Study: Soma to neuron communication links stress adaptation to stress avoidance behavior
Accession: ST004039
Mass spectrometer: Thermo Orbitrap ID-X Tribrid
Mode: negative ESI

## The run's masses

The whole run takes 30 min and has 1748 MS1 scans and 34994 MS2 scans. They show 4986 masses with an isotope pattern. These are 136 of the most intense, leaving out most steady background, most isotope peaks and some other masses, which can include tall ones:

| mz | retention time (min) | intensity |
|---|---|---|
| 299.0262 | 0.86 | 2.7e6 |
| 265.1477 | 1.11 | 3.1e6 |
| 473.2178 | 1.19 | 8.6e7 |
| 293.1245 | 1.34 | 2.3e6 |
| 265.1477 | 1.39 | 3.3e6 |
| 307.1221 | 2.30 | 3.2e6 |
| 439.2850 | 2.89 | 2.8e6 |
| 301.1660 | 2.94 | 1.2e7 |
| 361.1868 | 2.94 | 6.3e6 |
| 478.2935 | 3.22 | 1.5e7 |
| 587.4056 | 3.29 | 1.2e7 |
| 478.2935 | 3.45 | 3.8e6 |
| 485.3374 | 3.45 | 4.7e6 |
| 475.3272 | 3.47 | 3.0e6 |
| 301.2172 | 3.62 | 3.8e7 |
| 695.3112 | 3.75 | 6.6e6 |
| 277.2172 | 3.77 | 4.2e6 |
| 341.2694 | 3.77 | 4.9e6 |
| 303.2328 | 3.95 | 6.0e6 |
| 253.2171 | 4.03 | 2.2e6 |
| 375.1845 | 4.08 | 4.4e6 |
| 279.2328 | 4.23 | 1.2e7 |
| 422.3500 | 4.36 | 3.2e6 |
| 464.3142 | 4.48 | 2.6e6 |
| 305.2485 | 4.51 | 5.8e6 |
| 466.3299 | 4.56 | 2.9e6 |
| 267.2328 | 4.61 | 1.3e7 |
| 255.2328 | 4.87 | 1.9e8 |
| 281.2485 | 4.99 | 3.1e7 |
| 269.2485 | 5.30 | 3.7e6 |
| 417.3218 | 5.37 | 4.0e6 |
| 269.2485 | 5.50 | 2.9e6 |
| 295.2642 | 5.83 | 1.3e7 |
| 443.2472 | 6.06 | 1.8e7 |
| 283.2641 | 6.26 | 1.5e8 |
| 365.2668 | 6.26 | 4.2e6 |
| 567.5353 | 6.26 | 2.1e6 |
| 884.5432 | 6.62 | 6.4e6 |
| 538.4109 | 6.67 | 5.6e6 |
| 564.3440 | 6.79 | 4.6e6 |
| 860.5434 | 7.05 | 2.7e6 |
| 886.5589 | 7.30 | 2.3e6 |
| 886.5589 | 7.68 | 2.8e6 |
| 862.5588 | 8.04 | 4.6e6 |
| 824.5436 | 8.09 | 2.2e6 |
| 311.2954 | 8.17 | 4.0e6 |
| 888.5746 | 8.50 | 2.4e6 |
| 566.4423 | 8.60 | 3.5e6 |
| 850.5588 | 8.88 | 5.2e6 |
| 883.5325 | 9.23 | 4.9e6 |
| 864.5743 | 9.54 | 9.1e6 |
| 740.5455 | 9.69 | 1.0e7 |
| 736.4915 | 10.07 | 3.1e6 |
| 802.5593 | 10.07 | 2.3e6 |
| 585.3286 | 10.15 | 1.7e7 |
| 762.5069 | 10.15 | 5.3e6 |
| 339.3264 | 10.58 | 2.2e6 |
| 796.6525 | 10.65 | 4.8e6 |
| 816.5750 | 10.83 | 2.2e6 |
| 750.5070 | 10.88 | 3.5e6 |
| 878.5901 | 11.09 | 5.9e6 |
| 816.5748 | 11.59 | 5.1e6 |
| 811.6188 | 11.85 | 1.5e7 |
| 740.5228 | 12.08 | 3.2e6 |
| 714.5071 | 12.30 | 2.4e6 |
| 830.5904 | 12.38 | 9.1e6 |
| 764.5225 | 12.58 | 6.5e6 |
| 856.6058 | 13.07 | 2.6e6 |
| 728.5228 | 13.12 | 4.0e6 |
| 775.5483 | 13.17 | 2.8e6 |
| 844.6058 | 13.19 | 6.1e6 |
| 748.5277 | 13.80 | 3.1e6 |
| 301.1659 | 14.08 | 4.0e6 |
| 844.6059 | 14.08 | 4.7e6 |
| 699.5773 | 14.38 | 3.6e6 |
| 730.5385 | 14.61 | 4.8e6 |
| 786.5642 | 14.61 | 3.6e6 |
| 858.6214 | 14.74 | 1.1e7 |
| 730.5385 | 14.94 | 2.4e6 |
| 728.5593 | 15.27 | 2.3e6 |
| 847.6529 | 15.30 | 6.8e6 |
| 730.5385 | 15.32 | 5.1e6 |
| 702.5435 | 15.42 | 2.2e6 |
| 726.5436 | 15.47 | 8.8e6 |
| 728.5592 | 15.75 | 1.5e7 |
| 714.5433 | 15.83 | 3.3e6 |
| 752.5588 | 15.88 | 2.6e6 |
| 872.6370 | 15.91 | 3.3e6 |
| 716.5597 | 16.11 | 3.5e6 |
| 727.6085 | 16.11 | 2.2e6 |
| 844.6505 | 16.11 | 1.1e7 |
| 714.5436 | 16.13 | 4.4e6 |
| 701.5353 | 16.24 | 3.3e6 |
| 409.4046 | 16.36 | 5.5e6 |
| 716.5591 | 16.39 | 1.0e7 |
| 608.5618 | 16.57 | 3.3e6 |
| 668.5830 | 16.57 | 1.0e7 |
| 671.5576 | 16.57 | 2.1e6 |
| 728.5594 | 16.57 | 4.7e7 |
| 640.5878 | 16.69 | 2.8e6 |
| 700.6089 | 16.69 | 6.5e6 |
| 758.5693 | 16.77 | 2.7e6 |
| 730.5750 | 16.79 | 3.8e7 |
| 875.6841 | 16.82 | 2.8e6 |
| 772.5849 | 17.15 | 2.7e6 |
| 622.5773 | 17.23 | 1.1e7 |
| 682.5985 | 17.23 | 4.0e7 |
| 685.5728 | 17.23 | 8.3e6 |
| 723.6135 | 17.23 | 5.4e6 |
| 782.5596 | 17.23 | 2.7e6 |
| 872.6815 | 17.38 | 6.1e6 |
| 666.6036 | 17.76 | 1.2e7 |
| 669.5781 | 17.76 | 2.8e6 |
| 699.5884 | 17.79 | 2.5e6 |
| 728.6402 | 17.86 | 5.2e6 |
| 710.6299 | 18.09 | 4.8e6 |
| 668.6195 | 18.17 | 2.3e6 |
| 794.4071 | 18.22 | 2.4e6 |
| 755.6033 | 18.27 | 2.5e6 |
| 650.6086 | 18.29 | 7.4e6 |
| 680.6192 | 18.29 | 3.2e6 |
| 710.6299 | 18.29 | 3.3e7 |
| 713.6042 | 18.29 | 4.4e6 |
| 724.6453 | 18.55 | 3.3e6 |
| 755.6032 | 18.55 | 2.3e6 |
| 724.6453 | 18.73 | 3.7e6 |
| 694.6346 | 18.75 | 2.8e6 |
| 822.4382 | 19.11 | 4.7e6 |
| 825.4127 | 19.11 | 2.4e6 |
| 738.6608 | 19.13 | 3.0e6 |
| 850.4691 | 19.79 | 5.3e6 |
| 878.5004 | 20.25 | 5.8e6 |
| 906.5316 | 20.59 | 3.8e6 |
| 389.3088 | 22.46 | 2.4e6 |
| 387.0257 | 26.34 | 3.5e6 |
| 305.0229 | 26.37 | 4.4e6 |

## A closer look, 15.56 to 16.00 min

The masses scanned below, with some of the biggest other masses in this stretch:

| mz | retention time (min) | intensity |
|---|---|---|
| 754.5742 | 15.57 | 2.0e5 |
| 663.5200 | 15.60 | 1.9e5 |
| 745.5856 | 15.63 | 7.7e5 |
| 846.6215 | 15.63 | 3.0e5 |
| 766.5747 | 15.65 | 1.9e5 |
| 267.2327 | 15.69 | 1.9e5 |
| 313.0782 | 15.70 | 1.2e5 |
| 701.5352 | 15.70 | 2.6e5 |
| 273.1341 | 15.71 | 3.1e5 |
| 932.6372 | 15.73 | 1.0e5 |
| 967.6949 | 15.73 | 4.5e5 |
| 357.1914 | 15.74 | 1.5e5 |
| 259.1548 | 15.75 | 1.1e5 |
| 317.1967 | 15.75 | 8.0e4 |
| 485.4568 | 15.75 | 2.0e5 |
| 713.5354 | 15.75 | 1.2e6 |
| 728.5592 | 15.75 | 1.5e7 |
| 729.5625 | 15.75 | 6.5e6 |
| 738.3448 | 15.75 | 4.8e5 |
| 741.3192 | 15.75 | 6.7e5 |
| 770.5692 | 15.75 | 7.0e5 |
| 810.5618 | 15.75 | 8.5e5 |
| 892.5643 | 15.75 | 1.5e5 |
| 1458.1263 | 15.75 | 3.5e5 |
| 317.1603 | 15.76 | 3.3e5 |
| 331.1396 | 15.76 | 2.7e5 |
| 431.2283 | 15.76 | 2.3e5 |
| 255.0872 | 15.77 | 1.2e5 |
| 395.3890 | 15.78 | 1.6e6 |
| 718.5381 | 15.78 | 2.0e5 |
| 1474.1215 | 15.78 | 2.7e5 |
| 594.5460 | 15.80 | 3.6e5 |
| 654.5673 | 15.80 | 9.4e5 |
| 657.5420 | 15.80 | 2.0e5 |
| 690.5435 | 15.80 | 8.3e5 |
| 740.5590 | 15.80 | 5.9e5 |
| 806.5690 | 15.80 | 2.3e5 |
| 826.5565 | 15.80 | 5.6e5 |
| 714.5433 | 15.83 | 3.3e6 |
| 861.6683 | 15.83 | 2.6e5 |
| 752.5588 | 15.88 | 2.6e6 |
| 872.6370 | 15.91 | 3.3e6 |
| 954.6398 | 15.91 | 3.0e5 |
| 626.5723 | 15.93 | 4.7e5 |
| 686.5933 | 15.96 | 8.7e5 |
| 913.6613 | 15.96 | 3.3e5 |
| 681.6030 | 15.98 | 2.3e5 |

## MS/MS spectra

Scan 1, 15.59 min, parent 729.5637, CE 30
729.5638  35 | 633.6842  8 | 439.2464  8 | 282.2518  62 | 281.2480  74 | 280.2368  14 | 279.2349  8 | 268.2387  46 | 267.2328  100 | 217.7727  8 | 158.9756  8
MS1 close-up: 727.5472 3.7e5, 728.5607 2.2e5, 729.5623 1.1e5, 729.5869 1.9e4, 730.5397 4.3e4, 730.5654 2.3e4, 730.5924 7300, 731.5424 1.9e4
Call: Likely the lipid PE O-36:2 (C41H80NO7P, [M-H]-). What was isolated is the M+1 isotope of that ion.

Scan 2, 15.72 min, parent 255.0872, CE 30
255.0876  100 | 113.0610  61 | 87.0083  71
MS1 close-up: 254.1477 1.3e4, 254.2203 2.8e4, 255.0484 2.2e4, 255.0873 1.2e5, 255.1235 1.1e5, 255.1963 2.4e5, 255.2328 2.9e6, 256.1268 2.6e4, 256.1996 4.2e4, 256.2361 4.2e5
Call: Composition C12H15O6-; not identified further.
Peak formulas, by exact mass:
87.0083 C3H3O3-
113.0610 C6H9O2-
255.0876 C12H15O6- precursor

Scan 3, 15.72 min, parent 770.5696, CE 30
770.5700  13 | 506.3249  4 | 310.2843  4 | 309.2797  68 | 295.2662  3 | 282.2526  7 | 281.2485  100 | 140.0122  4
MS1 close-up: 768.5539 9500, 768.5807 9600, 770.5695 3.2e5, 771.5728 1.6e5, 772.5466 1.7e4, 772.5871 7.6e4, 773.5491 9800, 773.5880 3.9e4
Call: phosphatidylethanolamine; PE 18:1_20:1; C43H82NO8P; [M-H]-.
Peak formulas, by exact mass:
140.0122 C2H7NO4P-
281.2485 C18H33O2-
309.2797 C20H37O2-
770.5700 C43H81NO8P- precursor

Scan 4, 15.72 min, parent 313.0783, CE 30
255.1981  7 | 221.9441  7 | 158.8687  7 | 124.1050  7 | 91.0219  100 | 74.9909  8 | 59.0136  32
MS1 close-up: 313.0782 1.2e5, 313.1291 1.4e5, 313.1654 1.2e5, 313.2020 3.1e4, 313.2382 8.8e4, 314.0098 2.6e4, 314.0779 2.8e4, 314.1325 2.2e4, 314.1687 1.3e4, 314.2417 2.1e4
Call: Ranked ion formulas (unconfirmed): C11H21O6S2-, score 0.62. The first would be C11H22O6S2 as [M-H]-. Assuming C11H21O6S2-: peaks explained: 91.0219 C3H7OS-, 74.9909 C2H3OS-, 59.0136 C2H3O2-. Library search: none. The spectrum may be mixed.

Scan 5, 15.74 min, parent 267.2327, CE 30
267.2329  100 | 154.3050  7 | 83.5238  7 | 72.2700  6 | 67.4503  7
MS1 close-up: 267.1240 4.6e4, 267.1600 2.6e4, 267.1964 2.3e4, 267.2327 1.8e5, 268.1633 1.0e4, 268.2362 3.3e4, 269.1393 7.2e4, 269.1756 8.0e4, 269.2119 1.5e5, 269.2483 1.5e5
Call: Tentative composition C17H31O2-. A better scan would help confirm this.

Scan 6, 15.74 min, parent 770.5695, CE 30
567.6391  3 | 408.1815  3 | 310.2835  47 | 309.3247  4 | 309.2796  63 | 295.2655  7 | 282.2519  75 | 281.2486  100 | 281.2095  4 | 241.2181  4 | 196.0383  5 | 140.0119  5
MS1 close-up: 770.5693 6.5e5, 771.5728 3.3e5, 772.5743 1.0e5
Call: Level 3: PE 18:1_20:1 | C43H82NO8P | [M-H]-. Double-bond positions are not determined.
Peak formulas, by exact mass:
140.0119 C2H7NO4P-
196.0383 C5H11NO5P-
281.2486 C18H33O2-
309.2796 C20H37O2-

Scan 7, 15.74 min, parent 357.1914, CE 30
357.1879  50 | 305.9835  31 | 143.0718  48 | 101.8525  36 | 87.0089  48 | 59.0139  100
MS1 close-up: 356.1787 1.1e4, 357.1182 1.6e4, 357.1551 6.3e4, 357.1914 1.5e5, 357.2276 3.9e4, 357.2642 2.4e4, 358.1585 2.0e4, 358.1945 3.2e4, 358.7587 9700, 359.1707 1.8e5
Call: Composition C18H29O7-; not identified further.
Peak formulas, by exact mass:
59.0139 C2H3O2-
87.0089 C3H3O3-
143.0718 C7H11O3-
357.1879 C18H29O7- precursor

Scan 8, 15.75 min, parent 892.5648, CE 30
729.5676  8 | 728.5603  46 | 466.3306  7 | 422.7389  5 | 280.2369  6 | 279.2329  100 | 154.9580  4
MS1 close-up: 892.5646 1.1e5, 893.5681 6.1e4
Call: Tentative composition C47H82F3NO9P-. This ion alone may not settle the call.
Peak formulas, by exact mass:
279.2329 C18H31O2-

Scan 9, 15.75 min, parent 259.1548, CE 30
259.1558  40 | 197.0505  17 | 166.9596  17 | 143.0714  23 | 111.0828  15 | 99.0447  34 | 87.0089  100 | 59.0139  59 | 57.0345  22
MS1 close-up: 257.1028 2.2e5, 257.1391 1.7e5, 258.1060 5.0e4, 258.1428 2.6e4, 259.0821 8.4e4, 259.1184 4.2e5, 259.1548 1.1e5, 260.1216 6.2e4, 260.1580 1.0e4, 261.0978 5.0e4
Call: Composition C13H23O5-; not identified further.
Peak formulas, by exact mass:
57.0345 C3H5O-
59.0139 C2H3O2-
87.0089 C3H3O3-
99.0447 C5H7O2-
143.0714 C7H11O3-
259.1558 C13H23O5- precursor

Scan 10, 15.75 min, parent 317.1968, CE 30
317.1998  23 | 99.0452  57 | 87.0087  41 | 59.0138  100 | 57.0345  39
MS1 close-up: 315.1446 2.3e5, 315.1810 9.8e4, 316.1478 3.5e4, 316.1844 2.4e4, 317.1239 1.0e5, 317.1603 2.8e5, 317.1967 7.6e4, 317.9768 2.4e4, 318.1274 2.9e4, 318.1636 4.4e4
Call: Composition C16H29O6-; not identified further.
Peak formulas, by exact mass:
57.0345 C3H5O-
59.0138 C2H3O2-
87.0087 C3H3O3-
99.0452 C5H7O2-
317.1998 C16H29O6- precursor

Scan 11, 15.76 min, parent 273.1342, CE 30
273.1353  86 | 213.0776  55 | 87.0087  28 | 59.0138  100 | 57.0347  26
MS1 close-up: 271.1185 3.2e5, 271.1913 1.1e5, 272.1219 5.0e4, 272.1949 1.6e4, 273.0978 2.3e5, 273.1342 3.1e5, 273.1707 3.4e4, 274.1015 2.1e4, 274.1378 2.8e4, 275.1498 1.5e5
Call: Composition C13H21O6-; not identified further.
Peak formulas, by exact mass:
57.0347 C3H5O-
59.0138 C2H3O2-
87.0087 C3H3O3-
213.0776 C10H13O5- loss of C3H8O
273.1353 C13H21O6- precursor

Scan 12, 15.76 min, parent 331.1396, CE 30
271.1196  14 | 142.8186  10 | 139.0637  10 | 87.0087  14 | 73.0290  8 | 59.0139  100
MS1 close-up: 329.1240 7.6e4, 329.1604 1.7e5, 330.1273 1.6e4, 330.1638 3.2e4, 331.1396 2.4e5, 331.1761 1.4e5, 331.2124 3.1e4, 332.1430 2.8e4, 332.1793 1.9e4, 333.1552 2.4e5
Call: Composition C15H23O8-; not identified further.
Peak formulas, by exact mass:
59.0139 C2H3O2-
73.0290 C3H5O2-
87.0087 C3H3O3-
271.1196 C13H19O6- loss of C2H4O2

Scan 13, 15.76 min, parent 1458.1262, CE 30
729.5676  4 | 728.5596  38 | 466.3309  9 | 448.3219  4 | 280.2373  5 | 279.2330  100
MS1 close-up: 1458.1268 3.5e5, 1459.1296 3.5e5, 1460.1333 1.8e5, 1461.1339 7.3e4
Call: Composition C82H159N2O14P2-; not identified further. Class: Glycerophospholipids. This ion alone may not settle the call.
Peak formulas, by exact mass:
279.2330 C18H31O2-
466.3309 C23H49NO6P-

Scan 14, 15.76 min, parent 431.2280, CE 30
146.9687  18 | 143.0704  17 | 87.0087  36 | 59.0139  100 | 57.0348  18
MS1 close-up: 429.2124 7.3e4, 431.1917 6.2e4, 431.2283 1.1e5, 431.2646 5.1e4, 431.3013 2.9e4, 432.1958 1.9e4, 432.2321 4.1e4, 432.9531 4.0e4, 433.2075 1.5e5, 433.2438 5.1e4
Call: Composition C21H35O9-; not identified further.
Peak formulas, by exact mass:
57.0348 C3H5O-
59.0139 C2H3O2-
87.0087 C3H3O3-
143.0704 C7H11O3-

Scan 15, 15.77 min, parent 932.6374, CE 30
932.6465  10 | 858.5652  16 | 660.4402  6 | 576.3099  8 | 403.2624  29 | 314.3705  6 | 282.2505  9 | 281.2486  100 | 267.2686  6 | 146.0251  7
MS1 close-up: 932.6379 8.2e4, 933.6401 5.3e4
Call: A weak lead: PC 44:7, C52H90NO8P, [M+HCOO]-. A better scan would help confirm this.
Peak formulas, by exact mass:
267.2686 C18H35O-
281.2486 C18H33O2-
403.2624 C21H40O5P-
576.3099 C31H47NO7P-
660.4402 C38H63NO6P-
858.5652 C49H81NO9P- loss of C4H10O
932.6465 C53H91NO10P- precursor

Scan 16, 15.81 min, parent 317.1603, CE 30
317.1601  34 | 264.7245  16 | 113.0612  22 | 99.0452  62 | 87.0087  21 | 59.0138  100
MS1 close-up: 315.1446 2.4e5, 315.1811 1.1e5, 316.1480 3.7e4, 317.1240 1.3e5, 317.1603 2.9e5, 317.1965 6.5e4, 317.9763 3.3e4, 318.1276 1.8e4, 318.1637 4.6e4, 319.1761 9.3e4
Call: Composition C15H25O7-; not identified further.
Peak formulas, by exact mass:
59.0138 C2H3O2-
87.0087 C3H3O3-
99.0452 C5H7O2-
113.0612 C6H9O2-
317.1601 C15H25O7- precursor

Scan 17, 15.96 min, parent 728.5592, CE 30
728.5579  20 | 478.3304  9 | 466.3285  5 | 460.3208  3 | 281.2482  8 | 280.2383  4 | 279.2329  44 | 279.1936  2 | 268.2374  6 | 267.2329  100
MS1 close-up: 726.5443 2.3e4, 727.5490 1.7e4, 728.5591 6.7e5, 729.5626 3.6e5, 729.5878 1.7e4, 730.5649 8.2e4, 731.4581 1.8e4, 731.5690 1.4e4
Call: Likely formula C41H80NO7P ([M-H]-, ion C41H79NO7P-). Class: Glycerophospholipids.
Peak formulas, by exact mass:
267.2329 C17H31O2-
279.2329 C18H31O2-
281.2482 C18H33O2-
478.3304 C24H49NO6P-
728.5579 C41H79NO7P- precursor

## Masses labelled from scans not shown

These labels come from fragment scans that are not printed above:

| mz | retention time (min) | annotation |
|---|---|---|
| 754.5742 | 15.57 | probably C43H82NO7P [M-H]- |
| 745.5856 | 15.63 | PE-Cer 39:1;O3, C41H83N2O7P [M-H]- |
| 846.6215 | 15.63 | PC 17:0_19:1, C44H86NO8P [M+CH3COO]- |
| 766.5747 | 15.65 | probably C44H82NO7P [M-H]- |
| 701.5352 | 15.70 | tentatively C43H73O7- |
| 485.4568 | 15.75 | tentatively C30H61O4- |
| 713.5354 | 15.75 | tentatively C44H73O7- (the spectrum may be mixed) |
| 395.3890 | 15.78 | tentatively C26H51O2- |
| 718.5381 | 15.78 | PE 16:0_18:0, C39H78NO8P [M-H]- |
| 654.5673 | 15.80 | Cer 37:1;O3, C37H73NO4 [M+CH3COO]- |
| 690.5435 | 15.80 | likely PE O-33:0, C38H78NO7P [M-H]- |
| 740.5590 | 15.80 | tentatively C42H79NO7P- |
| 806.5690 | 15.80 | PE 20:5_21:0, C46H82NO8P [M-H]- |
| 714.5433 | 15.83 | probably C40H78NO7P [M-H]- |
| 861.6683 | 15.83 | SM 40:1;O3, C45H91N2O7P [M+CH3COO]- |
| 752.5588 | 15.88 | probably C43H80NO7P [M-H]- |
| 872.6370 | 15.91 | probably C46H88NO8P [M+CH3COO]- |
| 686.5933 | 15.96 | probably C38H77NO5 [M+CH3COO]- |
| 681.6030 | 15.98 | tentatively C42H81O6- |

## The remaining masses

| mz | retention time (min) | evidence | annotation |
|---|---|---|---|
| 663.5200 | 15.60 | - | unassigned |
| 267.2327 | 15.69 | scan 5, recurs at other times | tentatively C17H31O2- (perhaps background, or a peak's tail) |
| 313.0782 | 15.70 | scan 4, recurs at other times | unassigned (perhaps background, or a peak's tail) |
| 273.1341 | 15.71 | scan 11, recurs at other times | C13H21O6- (perhaps background, or a peak's tail) |
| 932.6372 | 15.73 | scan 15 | tentatively PC 44:7, C52H90NO8P [M+HCOO]- |
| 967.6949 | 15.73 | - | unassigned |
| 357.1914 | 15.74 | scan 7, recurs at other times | C18H29O7- (perhaps background, or a peak's tail) |
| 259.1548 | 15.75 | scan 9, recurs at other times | C13H23O5- (perhaps background, or a peak's tail) |
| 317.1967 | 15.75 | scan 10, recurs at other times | C16H29O6- (perhaps background, or a peak's tail) |
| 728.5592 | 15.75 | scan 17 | probably C41H80NO7P [M-H]- |
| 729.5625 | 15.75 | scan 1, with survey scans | probably an isotope peak of 728.5592 |
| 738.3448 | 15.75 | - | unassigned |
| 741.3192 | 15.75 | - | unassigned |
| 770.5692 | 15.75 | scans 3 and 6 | PE 18:1_20:1, C43H82NO8P [M-H]- |
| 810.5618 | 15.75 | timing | probably [M-H+CH3COONa]- of the molecule that gives 728.5592 (C41H80NO7P) |
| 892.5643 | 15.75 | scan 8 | tentatively C47H82F3NO9P- |
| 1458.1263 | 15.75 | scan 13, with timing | probably [2M-H]- of the molecule that gives 728.5592 (C41H80NO7P) |
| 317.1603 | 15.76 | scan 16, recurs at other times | C15H25O7- (perhaps background, or a peak's tail) |
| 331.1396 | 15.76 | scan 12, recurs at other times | C15H23O8- (perhaps background, or a peak's tail) |
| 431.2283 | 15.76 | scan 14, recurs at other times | C21H35O9- (perhaps background, or a peak's tail) |
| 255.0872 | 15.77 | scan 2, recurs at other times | C12H15O6- (perhaps background, or a peak's tail) |
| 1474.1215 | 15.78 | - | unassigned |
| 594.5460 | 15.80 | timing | probably [M-H]- of the molecule that gives 654.5673 (Cer 37:1;O3) |
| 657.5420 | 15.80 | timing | probably [M+NO3]- of the molecule that gives 654.5673 (Cer 37:1;O3) |
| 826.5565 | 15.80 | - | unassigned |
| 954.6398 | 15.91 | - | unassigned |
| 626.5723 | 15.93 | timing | probably [M-H]- of the molecule that gives 686.5933 (C38H77NO5) |
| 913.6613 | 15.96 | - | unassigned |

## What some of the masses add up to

- At 15.75 min, 3 masses probably come from one molecule, C41H80NO7P: 728.5592 [M-H]-, 810.5618 [M-H+CH3COONa]- and 1458.1263 [2M-H]-.
- At 15.80 min, 3 masses probably come from one molecule, Cer 37:1;O3 (C37H73NO4): 654.5673 [M+CH3COO]-, 594.5460 [M-H]- and 657.5420 [M+NO3]-.
- At 15.96 min, 2 masses probably come from one molecule, C38H77NO5: 686.5933 [M+CH3COO]- and 626.5723 [M-H]-.